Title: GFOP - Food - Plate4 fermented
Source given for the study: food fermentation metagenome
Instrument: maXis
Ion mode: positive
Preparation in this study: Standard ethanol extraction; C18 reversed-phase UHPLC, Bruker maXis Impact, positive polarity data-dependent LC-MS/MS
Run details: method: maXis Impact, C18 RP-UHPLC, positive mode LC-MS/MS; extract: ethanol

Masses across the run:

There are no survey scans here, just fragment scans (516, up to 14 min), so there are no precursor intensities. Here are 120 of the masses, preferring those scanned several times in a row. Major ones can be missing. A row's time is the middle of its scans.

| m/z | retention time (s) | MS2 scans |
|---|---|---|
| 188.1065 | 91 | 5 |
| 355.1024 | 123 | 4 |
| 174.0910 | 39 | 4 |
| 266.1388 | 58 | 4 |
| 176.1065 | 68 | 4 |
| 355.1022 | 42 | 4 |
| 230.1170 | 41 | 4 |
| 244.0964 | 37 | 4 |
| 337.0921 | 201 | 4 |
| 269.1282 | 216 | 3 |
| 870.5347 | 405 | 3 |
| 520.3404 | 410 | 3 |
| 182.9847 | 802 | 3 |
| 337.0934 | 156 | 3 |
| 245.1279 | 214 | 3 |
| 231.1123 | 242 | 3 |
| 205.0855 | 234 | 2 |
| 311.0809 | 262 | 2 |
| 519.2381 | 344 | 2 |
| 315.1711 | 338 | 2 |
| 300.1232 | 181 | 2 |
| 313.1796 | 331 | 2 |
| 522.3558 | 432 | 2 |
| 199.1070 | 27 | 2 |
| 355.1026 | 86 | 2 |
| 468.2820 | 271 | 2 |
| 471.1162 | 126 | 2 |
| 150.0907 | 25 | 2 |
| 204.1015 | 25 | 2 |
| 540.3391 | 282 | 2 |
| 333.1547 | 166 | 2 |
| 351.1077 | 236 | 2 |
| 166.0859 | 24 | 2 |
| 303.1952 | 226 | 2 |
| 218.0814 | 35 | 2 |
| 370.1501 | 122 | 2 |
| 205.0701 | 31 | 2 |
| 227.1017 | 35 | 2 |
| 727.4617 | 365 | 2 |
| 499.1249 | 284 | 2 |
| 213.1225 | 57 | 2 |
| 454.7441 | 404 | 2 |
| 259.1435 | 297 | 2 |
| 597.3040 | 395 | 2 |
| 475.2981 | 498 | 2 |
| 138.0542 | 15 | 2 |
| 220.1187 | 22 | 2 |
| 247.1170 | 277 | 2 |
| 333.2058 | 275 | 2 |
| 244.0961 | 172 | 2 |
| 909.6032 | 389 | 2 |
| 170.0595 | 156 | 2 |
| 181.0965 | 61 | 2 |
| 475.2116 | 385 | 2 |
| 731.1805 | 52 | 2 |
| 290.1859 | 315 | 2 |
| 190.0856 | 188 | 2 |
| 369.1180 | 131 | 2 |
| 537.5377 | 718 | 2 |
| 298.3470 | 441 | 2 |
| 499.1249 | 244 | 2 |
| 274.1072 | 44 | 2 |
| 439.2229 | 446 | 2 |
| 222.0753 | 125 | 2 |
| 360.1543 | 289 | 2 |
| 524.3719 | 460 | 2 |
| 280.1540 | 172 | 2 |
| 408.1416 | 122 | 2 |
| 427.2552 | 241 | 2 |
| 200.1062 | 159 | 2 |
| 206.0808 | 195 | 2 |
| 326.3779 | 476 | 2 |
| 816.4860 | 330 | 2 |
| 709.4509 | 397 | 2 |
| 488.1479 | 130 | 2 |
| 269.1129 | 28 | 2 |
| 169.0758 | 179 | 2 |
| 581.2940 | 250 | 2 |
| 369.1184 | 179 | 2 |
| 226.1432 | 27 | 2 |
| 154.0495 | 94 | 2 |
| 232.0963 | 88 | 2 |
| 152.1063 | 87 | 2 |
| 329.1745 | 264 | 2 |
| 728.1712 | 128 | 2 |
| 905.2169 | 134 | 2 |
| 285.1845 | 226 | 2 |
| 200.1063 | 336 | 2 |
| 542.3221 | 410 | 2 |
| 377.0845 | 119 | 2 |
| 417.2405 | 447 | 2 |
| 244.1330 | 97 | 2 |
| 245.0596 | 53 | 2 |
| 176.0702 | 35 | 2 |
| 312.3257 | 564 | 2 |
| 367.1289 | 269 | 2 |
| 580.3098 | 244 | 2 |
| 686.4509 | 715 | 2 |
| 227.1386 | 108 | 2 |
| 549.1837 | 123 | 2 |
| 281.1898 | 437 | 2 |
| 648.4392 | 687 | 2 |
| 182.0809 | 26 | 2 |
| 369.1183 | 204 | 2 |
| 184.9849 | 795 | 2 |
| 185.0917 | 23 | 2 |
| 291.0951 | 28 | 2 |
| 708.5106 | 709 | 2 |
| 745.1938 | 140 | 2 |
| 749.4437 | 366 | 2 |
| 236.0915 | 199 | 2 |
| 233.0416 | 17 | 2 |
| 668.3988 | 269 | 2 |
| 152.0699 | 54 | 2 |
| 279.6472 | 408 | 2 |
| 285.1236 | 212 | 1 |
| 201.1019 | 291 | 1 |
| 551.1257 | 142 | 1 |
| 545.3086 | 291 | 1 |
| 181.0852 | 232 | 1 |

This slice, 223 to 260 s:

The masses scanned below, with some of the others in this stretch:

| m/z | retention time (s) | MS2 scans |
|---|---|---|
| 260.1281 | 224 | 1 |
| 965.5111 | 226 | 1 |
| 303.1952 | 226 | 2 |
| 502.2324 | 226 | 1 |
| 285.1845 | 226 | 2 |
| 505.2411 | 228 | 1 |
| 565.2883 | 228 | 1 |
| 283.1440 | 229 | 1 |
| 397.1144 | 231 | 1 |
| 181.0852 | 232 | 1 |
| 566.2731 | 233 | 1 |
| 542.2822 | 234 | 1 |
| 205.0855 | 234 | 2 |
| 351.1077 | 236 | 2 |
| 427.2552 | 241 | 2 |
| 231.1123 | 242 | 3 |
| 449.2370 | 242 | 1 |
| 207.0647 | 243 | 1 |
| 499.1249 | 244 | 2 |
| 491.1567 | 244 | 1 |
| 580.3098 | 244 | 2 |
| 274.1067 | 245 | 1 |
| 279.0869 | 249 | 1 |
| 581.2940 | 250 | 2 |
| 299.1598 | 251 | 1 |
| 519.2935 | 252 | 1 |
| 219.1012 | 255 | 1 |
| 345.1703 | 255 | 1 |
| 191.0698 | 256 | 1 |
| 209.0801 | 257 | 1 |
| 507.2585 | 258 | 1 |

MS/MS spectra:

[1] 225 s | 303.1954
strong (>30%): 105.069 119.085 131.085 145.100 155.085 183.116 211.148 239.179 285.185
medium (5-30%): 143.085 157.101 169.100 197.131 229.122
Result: Composition C19H27O3+; not identified further.
Peak formulas, by exact mass:
105.069 C8H9+
119.085 C9H11+
131.085 C10H11+
143.085 C11H11+
145.100 C11H13+
155.085 C12H11+
157.101 C12H13+
169.100 C13H13+
183.116 C14H15+
197.131 C15H17+
211.148 C16H19+ (C3H8O3 lost)
229.122 C15H17O2+ (C4H10O lost)
239.179 C18H23+ (CH2O2 + H2O lost)
285.185 C19H25O2+ (H2O lost)

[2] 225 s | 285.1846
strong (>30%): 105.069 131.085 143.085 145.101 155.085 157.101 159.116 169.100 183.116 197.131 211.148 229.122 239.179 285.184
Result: Composition C19H25O2+; not identified further.
Peak formulas, by exact mass:
105.069 C8H9+
131.085 C10H11+
143.085 C11H11+
145.101 C11H13+
155.085 C12H11+
157.101 C12H13+
159.116 C12H15+
169.100 C13H13+
183.116 C14H15+
197.131 C15H17+ (C4H8O2 lost)
211.148 C16H19+ (C3H6O2 lost)
229.122 C15H17O2+ (C4H8 lost)
239.179 C18H23+ (CH2O2 lost)
285.184 precursor

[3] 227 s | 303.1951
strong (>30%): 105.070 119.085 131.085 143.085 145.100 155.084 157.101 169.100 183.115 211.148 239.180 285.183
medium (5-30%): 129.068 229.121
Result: Composition C19H27O3+; not identified further.
Peak formulas, by exact mass:
105.070 C8H9+
119.085 C9H11+
129.068 C10H9+
131.085 C10H11+
143.085 C11H11+
145.100 C11H13+
155.084 C12H11+
157.101 C12H13+
169.100 C13H13+
183.115 C14H15+
211.148 C16H19+ (C3H8O3 lost)
229.121 C15H17O2+ (C4H10O lost)
239.180 C18H23+ (CH2O2 + H2O lost)
285.183 C19H25O2+ (H2O lost)

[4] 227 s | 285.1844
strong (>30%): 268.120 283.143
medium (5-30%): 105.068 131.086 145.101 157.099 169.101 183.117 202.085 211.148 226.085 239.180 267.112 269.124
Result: Composition C19H25O2+; not identified further. Some main peaks are unassigned, so the spectrum may be mixed.

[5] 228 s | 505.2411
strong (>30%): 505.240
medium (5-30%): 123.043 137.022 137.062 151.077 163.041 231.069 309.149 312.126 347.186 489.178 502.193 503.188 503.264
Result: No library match. No confident formula.

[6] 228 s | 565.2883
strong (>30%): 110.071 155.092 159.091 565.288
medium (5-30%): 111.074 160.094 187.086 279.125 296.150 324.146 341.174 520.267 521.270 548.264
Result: C28H37N8O5+; most likely C28H36N8O5 as [M+H]+. No structure assigned. Class: Polypeptides.
Structure candidates for C28H36N8O5 [M+H]+, most likely first:
CC(C)CC(NC(=O)C1CCC(=O)N1)C(=O)NC(Cc1c[nH]c2ccccc12)C(=O)NC(Cc1cnc[nH]1)C(N)=O (in silico) (0.12)
CCC(C)C(NC(=O)C1CCC(=O)N1)C(=O)NC(Cc1c[nH]c2ccccc12)C(=O)NC(Cc1cnc[nH]1)C(N)=O (in silico) (0.06)
not listed (0.82)
Peak formulas, by exact mass:
110.071 C5H8N3+
155.092 C6H11N4O+
159.091 C10H11N2+
187.086 C11H11N2O+
520.267 C27H34N7O4+ (CH3NO lost)
565.288 precursor

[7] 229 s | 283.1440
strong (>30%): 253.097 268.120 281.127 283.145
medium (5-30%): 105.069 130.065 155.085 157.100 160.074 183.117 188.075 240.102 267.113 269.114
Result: C17H19N2O2+; most likely C17H18N2O2 as [M+H]+. No structure assigned.
Peak formulas, by exact mass:
105.069 C8H9+
130.065 C9H8N+
155.085 C12H11+
157.100 C12H13+
160.074 C10H10NO+
183.117 C14H15+
240.102 C15H14NO2+ (C2H5N lost)
253.097 C15H13N2O2+ (C2H6 lost)
267.113 C16H15N2O2+ (CH4 lost)
268.120 C16H16N2O2+•
283.145 precursor

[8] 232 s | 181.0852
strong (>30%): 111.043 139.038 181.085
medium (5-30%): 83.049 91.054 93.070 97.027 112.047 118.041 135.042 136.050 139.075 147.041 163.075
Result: C10H13O3+; most likely C10H12O3 as [M+H]+. No structure assigned.
Peak formulas, by exact mass:
83.049 C5H7O+ (C5H6O2 lost)
91.054 C7H7+ (C3H6O3 lost)
93.070 C7H9+ (C3H4O3 lost)
97.027 C5H5O2+ (C5H8O lost)
111.043 C6H7O2+ (C4H6O lost)
135.042 C8H7O2+ (C2H6O lost)
139.038 C7H7O3+ (C3H6 lost)
139.075 C8H11O2+ (C2H2O lost)
163.075 C10H11O2+ (H2O lost)
181.085 precursor

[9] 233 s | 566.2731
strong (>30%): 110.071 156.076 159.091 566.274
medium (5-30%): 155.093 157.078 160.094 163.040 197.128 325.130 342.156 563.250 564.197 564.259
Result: C28H36N7O6+; most likely C28H35N7O6 as [M+H]+. No structure assigned. Class: Polypeptides.
Structure candidates for C28H35N7O6 [M+H]+, most likely first:
CCC(C)C(NC(=O)C1CCC(=O)N1)C(=O)NC(Cc1c[nH]c2ccccc12)C(=O)NC(Cc1cnc[nH]1)C(=O)O (in silico) (0.16)
CC(C)CC(NC(=O)C1CCC(=O)N1)C(=O)NC(Cc1c[nH]c2ccccc12)C(=O)NC(Cc1cnc[nH]1)C(=O)O (in silico) (0.06)
not listed (0.78)
Peak formulas, by exact mass:
110.071 C5H8N3+
156.076 C6H10N3O2+
159.091 C10H11N2+
197.128 C10H17N2O2+
342.156 C17H20N5O3+
566.274 precursor

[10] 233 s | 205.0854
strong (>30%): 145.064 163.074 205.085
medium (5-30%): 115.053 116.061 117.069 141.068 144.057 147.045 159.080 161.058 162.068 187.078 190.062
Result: Composition C12H13O3+; not identified further.
Peak formulas, by exact mass:
115.053 C9H7+ (C3H6O3 lost)
116.061 C9H8+•
117.069 C9H9+ (C3H4O3 lost)
144.057 C10H8O+•
145.064 C10H9O+ (C2H4O2 lost)
159.080 C11H11O+ (CH2O2 lost)
161.058 C10H9O2+ (C2H4O lost)
162.068 C10H10O2+•
163.074 C10H11O2+ (C2H2O lost)
190.062 C11H10O3+•
205.085 precursor

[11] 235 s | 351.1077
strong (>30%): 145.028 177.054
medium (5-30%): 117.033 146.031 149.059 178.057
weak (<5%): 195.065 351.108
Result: Composition C17H19O8+; not identified further. Class: Cinnamic acids and derivatives.
Peak formulas, by exact mass:
117.033 C8H5O+
145.028 C9H5O2+
149.059 C9H9O2+
177.054 C10H9O3+
351.108 precursor

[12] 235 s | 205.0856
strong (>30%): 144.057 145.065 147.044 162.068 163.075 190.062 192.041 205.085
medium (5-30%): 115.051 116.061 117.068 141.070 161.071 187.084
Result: Composition C12H13O3+; not identified further.
Peak formulas, by exact mass:
116.061 C9H8+•
117.068 C9H9+ (C3H4O3 lost)
141.070 C11H9+ (CH2O2 + H2O lost)
144.057 C10H8O+•
145.065 C10H9O+ (C2H4O2 lost)
147.044 C9H7O2+ (C3H6O lost)
162.068 C10H10O2+•
163.075 C10H11O2+ (C2H2O lost)
190.062 C11H10O3+•
205.085 precursor

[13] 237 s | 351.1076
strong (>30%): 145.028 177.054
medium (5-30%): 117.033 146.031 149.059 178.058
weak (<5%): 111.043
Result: Composition C17H19O8+; not identified further. Class: Cinnamic acids and derivatives.
Peak formulas, by exact mass:
117.033 C8H5O+
145.028 C9H5O2+
149.059 C9H9O2+
177.054 C10H9O3+

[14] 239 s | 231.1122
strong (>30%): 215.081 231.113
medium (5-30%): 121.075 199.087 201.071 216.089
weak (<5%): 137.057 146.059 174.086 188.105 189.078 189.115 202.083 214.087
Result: C13H15N2O2+; most likely C13H14N2O2 as [M+H]+. No structure assigned.
Structure candidates for C13H14N2O2 [M+H]+, most likely first:
2-methoxy-4-[(E)-2-(5-methyl-1H-pyrazol-3-yl)ethenyl]phenol, COc1cc(C=Cc2cc(C)[nH]n2)ccc1O (0.08)
3-methoxy-4-[(E)-2-(5-methyl-1H-pyrazol-3-yl)ethenyl]phenol, COc1cc(O)ccc1C=Cc1cc(C)[nH]n1 (0.05)
2-methoxy-5-[2-(5-methyl-1H-pyrazol-3-yl)ethenyl]phenol, COc1ccc(C=Cc2cc(C)[nH]n2)cc1O (0.04)
not listed (0.83)
Peak formulas, by exact mass:
121.075 C7H9N2+
146.059 C9H8NO+ (C4H7NO lost)
199.087 C12H11N2O+ (CH4O lost)
214.087 C13H12NO2+ (NH3 lost)
215.081 C12H11N2O2+ (CH4 lost)
216.089 C12H12N2O2+•
231.113 precursor

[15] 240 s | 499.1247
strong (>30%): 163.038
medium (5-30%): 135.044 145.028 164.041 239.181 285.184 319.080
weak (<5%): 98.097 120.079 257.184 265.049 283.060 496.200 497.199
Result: [M+H-H2O]+ of C25H24O12; probably Isochlorogenic acid A, O=C(C=Cc1ccc(O)c(O)c1)OC1CC(O)(C(=O)O)CC(OC(=O)C=Cc2ccc(O)c(O)c2)C1O or a near isomer. Class: Organooxygen compounds.
Structure candidates, most likely first:
Isochlorogenic acid A, O=C(C=Cc1ccc(O)c(O)c1)OC1CC(O)(C(=O)O)CC(OC(=O)C=Cc2ccc(O)c(O)c2)C1O as [M+H-H2O]+ (0.40)
3,4-di-O-caffeoylquinic acid, O=C(C=Cc1ccc(O)c(O)c1)OC1CC(O)(C(=O)O)CC(O)C1OC(=O)C=Cc1ccc(O)c(O)c1 as [M+H-H2O]+ (0.06)
Cynarin, O=C(C=Cc1ccc(O)c(O)c1)OC1CC(OC(=O)C=Cc2ccc(O)c(O)c2)(C(=O)O)CC(O)C1O as [M+H-H2O]+ (0.06)
3,4-Dicaffeoyl-1,5-quinolactone, O=C(C=Cc1ccc(O)c(O)c1)OC1CC2(O)CC(OC2=O)C1OC(=O)C=Cc1ccc(O)c(O)c1 as [M+H]+ (0.05)
not listed (0.43)
Peak formulas, by exact mass:
135.044 C8H7O2+
145.028 C9H5O2+
163.038 C9H7O3+
319.080 C16H15O7+

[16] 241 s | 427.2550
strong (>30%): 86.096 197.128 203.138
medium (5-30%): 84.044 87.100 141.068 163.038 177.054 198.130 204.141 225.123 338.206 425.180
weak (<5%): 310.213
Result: C20H35N4O6+; most likely C20H34N4O6 as [M+H]+. No structure assigned. Class: Polypeptides.
Structure candidates for C20H34N4O6 [M+H]+, most likely first:
CC(C)CC(NC(=O)C(CC(C)C)NC(=O)C1CCC(=O)N1)C(=O)NC(C)C(=O)O (in silico) (0.07)
CCC(C)C(NC(=O)C1CCC(=O)N1)C(=O)NC(C(=O)NC(C)C(=O)O)C(C)CC (in silico) (0.05)
CCC(C)C(NC(=O)C1CCC(=O)N1)C(=O)NC(CC(C)C)C(=O)NC(C)C(=O)O (in silico) (0.03)
not listed (0.85)
Peak formulas, by exact mass:
84.044 C4H6NO+
86.096 C5H12N+
163.038 C9H7O3+
177.054 C10H9O3+
197.128 C10H17N2O2+
203.138 C9H19N2O3+
225.123 C11H17N2O3+
338.206 C17H28N3O4+ (C3H7NO2 lost)

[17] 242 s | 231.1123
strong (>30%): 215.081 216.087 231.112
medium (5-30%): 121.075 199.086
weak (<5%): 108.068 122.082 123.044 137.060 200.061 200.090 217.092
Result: C13H15N2O2+; most likely C13H14N2O2 as [M+H]+. No structure assigned.
Structure candidates for C13H14N2O2 [M+H]+, most likely first:
2-methoxy-4-[(E)-2-(5-methyl-1H-pyrazol-3-yl)ethenyl]phenol, COc1cc(C=Cc2cc(C)[nH]n2)ccc1O (0.08)
3-methoxy-4-[(E)-2-(5-methyl-1H-pyrazol-3-yl)ethenyl]phenol, COc1cc(O)ccc1C=Cc1cc(C)[nH]n1 (0.05)
2-methoxy-5-[2-(5-methyl-1H-pyrazol-3-yl)ethenyl]phenol, COc1ccc(C=Cc2cc(C)[nH]n2)cc1O (0.04)
not listed (0.83)
Peak formulas, by exact mass:
121.075 C7H9N2+
199.086 C12H11N2O+ (CH4O lost)
215.081 C12H11N2O2+ (CH4 lost)
231.112 precursor

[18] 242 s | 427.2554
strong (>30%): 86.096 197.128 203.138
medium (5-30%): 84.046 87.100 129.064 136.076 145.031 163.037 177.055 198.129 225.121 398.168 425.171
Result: C20H35N4O6+; most likely C20H34N4O6 as [M+H]+. No structure assigned.
Structure candidates for C20H34N4O6 [M+H]+, most likely first:
CC(C)CC(NC(=O)C(CC(C)C)NC(=O)C1CCC(=O)N1)C(=O)NC(C)C(=O)O (in silico) (0.07)
CCC(C)C(NC(=O)C1CCC(=O)N1)C(=O)NC(C(=O)NC(C)C(=O)O)C(C)CC (in silico) (0.05)
CCC(C)C(NC(=O)C1CCC(=O)N1)C(=O)NC(CC(C)C)C(=O)NC(C)C(=O)O (in silico) (0.03)
not listed (0.85)
Peak formulas, by exact mass:
86.096 C5H12N+
136.076 C8H10NO+
163.037 C9H7O3+
177.055 C10H9O3+
197.128 C10H17N2O2+
203.138 C9H19N2O3+

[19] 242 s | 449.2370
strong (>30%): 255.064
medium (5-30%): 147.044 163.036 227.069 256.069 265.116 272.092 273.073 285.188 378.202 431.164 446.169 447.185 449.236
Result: Comes out with scan 16, and together they fit one molecule, C20H34N4O6, as [M+H]+ there and [M+Na]+ here. That would make the ion C20H34N4NaO6+.

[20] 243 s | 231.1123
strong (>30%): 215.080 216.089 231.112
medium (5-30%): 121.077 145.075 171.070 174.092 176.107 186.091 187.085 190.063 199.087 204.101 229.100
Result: C13H15N2O2+; most likely C13H14N2O2 as [M+H]+. No structure assigned.
Peak formulas, by exact mass:
121.077 C7H9N2+
145.075 C9H9N2+ (C4H6O2 lost)
174.092 C11H12NO+ (C2H3NO lost)
176.107 C11H14NO+ (C2HNO lost)
186.091 C12H12NO+ (CH3NO lost)
187.085 C11H11N2O+ (C2H4O lost)
199.087 C12H11N2O+ (CH4O lost)
204.101 C12H14NO2+ (HCN lost)
215.080 C12H11N2O2+ (CH4 lost)
216.089 C12H12N2O2+•
231.112 precursor

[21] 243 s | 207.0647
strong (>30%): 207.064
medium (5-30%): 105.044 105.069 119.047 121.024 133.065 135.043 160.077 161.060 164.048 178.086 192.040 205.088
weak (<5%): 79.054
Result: Composition C11H11O4+; not identified further.

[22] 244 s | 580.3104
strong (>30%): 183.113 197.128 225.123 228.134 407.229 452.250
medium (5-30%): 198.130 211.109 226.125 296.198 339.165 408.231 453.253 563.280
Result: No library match. No confident formula. Precursor loses NH3 to 563.280.

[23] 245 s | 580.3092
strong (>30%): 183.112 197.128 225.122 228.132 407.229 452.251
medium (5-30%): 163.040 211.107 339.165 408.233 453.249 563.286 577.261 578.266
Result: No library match. No confident formula.

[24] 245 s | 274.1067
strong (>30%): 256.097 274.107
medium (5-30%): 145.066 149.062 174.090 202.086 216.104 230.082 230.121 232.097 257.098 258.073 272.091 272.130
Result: C15H16NO4+; most likely C15H15NO4 as [M+H]+. No structure assigned.

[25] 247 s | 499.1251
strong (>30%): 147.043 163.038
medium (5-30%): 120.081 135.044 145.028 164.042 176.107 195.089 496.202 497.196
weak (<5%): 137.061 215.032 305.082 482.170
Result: Tentatively Isochlorogenic acid A, O=C(C=Cc1ccc(O)c(O)c1)OC1CC(O)(C(=O)O)CC(OC(=O)C=Cc2ccc(O)c(O)c2)C1O (C25H24O12, [M+H-H2O]+). A better scan would help confirm this.
Structure candidates, most likely first:
Isochlorogenic acid A, O=C(C=Cc1ccc(O)c(O)c1)OC1CC(O)(C(=O)O)CC(OC(=O)C=Cc2ccc(O)c(O)c2)C1O as [M+H-H2O]+ (0.52)
3,4-di-O-caffeoylquinic acid, O=C(C=Cc1ccc(O)c(O)c1)OC1CC(O)(C(=O)O)CC(O)C1OC(=O)C=Cc1ccc(O)c(O)c1 as [M+H-H2O]+ (0.05)
Cynarin, O=C(C=Cc1ccc(O)c(O)c1)OC1CC(OC(=O)C=Cc2ccc(O)c(O)c2)(C(=O)O)CC(O)C1O as [M+H-H2O]+ (0.04)
3,4-Dicaffeoyl-1,5-quinolactone, O=C(C=Cc1ccc(O)c(O)c1)OC1CC2(O)CC(OC2=O)C1OC(=O)C=Cc1ccc(O)c(O)c1 as [M+H]+ (0.03)
not listed (0.36)
Peak formulas, by exact mass:
135.044 C8H7O2+
145.028 C9H5O2+
147.043 C9H7O2+
163.038 C9H7O3+
215.032 C12H7O4+
305.082 C19H13O4+

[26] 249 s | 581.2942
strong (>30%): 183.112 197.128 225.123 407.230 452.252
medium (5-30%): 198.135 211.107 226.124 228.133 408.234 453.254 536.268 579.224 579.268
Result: Tentative composition C26H41N6O9+.
Peak formulas, by exact mass:
183.112 C9H15N2O2+
197.128 C10H17N2O2+
211.107 C10H15N2O3+
225.123 C11H17N2O3+
228.133 C10H18N3O3+
536.268 C25H38N5O8+ (CH3NO lost)

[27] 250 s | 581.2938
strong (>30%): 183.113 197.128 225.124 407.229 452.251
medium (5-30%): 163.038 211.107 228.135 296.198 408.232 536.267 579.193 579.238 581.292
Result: Tentative composition C26H41N6O9+.
Peak formulas, by exact mass:
163.038 C9H7O3+
183.113 C9H15N2O2+
197.128 C10H17N2O2+
211.107 C10H15N2O3+
225.124 C11H17N2O3+
452.251 C21H34N5O6+
536.267 C25H38N5O8+ (CH3NO lost)
581.292 precursor

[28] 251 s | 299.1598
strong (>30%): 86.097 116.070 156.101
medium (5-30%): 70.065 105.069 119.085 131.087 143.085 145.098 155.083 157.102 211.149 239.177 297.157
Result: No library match. Ranked ion formulas (unconfirmed): C14H23N2O5+ 0.18. Fragments with one fitting formula: 157.102 C12H13+, 143.085 C11H11+, 119.085 C9H11+, 116.070 C5H10NO2+, 105.069 C8H9+, 86.097 C5H12N+, 70.065 C4H8N+. Possible markers: 86.097 (leucine or isoleucine immonium), 70.065 (proline immonium).

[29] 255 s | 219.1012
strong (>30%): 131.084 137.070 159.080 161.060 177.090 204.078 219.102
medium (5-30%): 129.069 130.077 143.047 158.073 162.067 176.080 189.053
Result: C13H15O3+; most likely C13H14O3 as [M+H]+. No structure assigned.
Structure candidates for C13H14O3 [M+H]+, most likely first:
Eupatoriochromene, CC(=O)c1cc2c(cc1O)OC(C)(C)C=C2 (0.41)
1-(6-hydroxy-2,2-dimethylchromen-7-yl)ethanone, CC(=O)c1cc2c(cc1O)C=CC(C)(C)O2 (0.11)
7-methoxy-1,8a-dimethyl-1H-naphthalene-2,6-dione, COC1=CC2(C)C(=CC1=O)C=CC(=O)C2C (0.05)
8-methoxy-2,2-dimethylchromene-7-carbaldehyde, COc1c(C=O)ccc2c1OC(C)(C)C=C2 (0.04)
not listed (0.39)
Peak formulas, by exact mass:
129.069 C10H9+ (C3H6O3 lost)
130.077 C10H10+•
131.084 C10H11+ (C3H4O3 lost)
143.047 C10H7O+ (C3H8O2 lost)
158.073 C11H10O+•
159.080 C11H11O+ (C2H4O2 lost)
161.060 C10H9O2+ (C3H6O lost)
162.067 C10H10O2+•
177.090 C11H13O2+ (C2H2O lost)
189.053 C11H9O3+ (C2H6 lost)
204.078 C12H12O3+•
219.102 precursor

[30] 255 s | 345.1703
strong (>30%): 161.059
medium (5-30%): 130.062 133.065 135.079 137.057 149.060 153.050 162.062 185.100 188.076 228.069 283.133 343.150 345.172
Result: C20H25O5+; most likely C20H24O5 as [M+H]+. No structure assigned.
Peak formulas, by exact mass:
133.065 C9H9O+
135.079 C9H11O+
149.060 C9H9O2+
161.059 C10H9O2+
283.133 C18H19O3+ (C2H6O2 lost)
345.172 precursor

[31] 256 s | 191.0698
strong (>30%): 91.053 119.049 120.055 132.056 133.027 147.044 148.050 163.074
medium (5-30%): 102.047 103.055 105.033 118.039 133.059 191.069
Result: Composition C11H11O3+; not identified further.
Peak formulas, by exact mass:
91.053 C7H7+
102.047 C8H6+•
105.033 C7H5O+ (C4H6O2 lost)
119.049 C8H7O+ (C3H4O2 lost)
120.055 C8H8O+•
132.056 C9H8O+•
133.027 C8H5O2+ (C3H6O lost)
147.044 C9H7O2+ (C2H4O lost)
163.074 C10H11O2+ (CO lost)
191.069 precursor

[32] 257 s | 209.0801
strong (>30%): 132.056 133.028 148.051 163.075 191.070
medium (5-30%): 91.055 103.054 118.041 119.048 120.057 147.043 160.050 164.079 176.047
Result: [M+H]+ of 3,4-Dimethoxycinnamic acid (C11H12O4); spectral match. COc1ccc(C=CC(=O)O)cc1OC. Class: Cinnamic acids and derivatives.
Peak formulas, by exact mass:
91.055 C7H7+ benzyl/tropylium
103.054 C8H7+
118.041 C8H6O+•
119.048 C8H7O+ (C3H6O3 lost)
120.057 C8H8O+•
132.056 C9H8O+•
133.028 C8H5O2+ (C3H8O2 lost)
147.043 C9H7O2+ coumaroyl acylium
148.051 C9H8O2+•
160.050 C10H8O2+•
163.075 C10H11O2+ (CH2O2 lost)
176.047 C10H8O3+•
191.070 C11H11O3+ (H2O lost)

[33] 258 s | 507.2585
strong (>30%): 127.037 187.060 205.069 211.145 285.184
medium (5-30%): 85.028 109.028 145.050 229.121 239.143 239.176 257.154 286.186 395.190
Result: C27H39O9+; most likely C27H38O9 as [M+H]+. No structure assigned.
Peak formulas, by exact mass:
85.028 C4H5O2+
109.028 C6H5O2+
127.037 C6H7O3+
145.050 C6H9O4+
187.060 C8H11O5+
205.069 C8H13O6+
229.121 C15H17O2+
239.143 C17H19O+
257.154 C17H21O2+
285.184 C19H25O2+

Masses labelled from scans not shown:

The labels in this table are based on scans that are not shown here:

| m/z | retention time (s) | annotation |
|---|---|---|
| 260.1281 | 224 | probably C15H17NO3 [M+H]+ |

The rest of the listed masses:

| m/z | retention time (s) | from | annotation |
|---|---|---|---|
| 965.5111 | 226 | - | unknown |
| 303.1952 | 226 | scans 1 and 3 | C19H27O3+ |
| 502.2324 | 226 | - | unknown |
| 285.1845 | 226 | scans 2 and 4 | C19H25O2+ |
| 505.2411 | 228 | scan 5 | unknown |
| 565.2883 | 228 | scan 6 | probably C28H36N8O5 [M+H]+ |
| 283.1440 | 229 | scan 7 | probably C17H18N2O2 [M+H]+ |
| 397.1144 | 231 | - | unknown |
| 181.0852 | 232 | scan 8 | probably C10H12O3 [M+H]+ |
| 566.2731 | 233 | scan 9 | probably C28H35N7O6 [M+H]+ |
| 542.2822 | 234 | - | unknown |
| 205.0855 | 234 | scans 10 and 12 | C12H13O3+ |
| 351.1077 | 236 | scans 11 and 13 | C17H19O8+ |
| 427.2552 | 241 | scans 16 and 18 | probably C20H34N4O6 [M+H]+ |
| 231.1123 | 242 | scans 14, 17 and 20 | probably C13H14N2O2 [M+H]+ |
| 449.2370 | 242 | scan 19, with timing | probably [M+Na]+ of the molecule that gives 427.2552 (C20H34N4O6) |
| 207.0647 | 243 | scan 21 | probably C11H11O4+ |
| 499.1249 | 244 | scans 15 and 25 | likely Isochlorogenic acid A or an isomer, C25H24O12 [M+H-H2O]+ |
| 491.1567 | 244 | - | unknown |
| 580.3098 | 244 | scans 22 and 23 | unknown |
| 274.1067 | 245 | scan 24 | probably C15H15NO4 [M+H]+ |
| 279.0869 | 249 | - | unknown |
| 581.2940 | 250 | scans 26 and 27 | tentatively C26H41N6O9+ |
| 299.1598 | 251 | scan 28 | unknown |
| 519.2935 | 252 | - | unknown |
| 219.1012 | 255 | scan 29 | probably C13H14O3 [M+H]+ |
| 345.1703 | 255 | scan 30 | probably C20H24O5 [M+H]+ |
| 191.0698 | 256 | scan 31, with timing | probably [M+H-H2O]+ of the molecule that gives 209.0801 (putatively 3,4-Dimethoxycinnamic acid) |
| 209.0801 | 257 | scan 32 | putatively 3,4-Dimethoxycinnamic acid, C11H12O4 [M+H]+ |
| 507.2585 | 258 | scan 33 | probably C27H38O9 [M+H]+ |

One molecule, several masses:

- At 241 s, 2 masses probably come from one molecule, C20H34N4O6: 427.2552 [M+H]+ and 449.2370 [M+Na]+.
- At 257 s, 2 masses probably come from one molecule, putatively 3,4-Dimethoxycinnamic acid (C11H12O4): 209.0801 [M+H]+ and 191.0698 [M+H-H2O]+.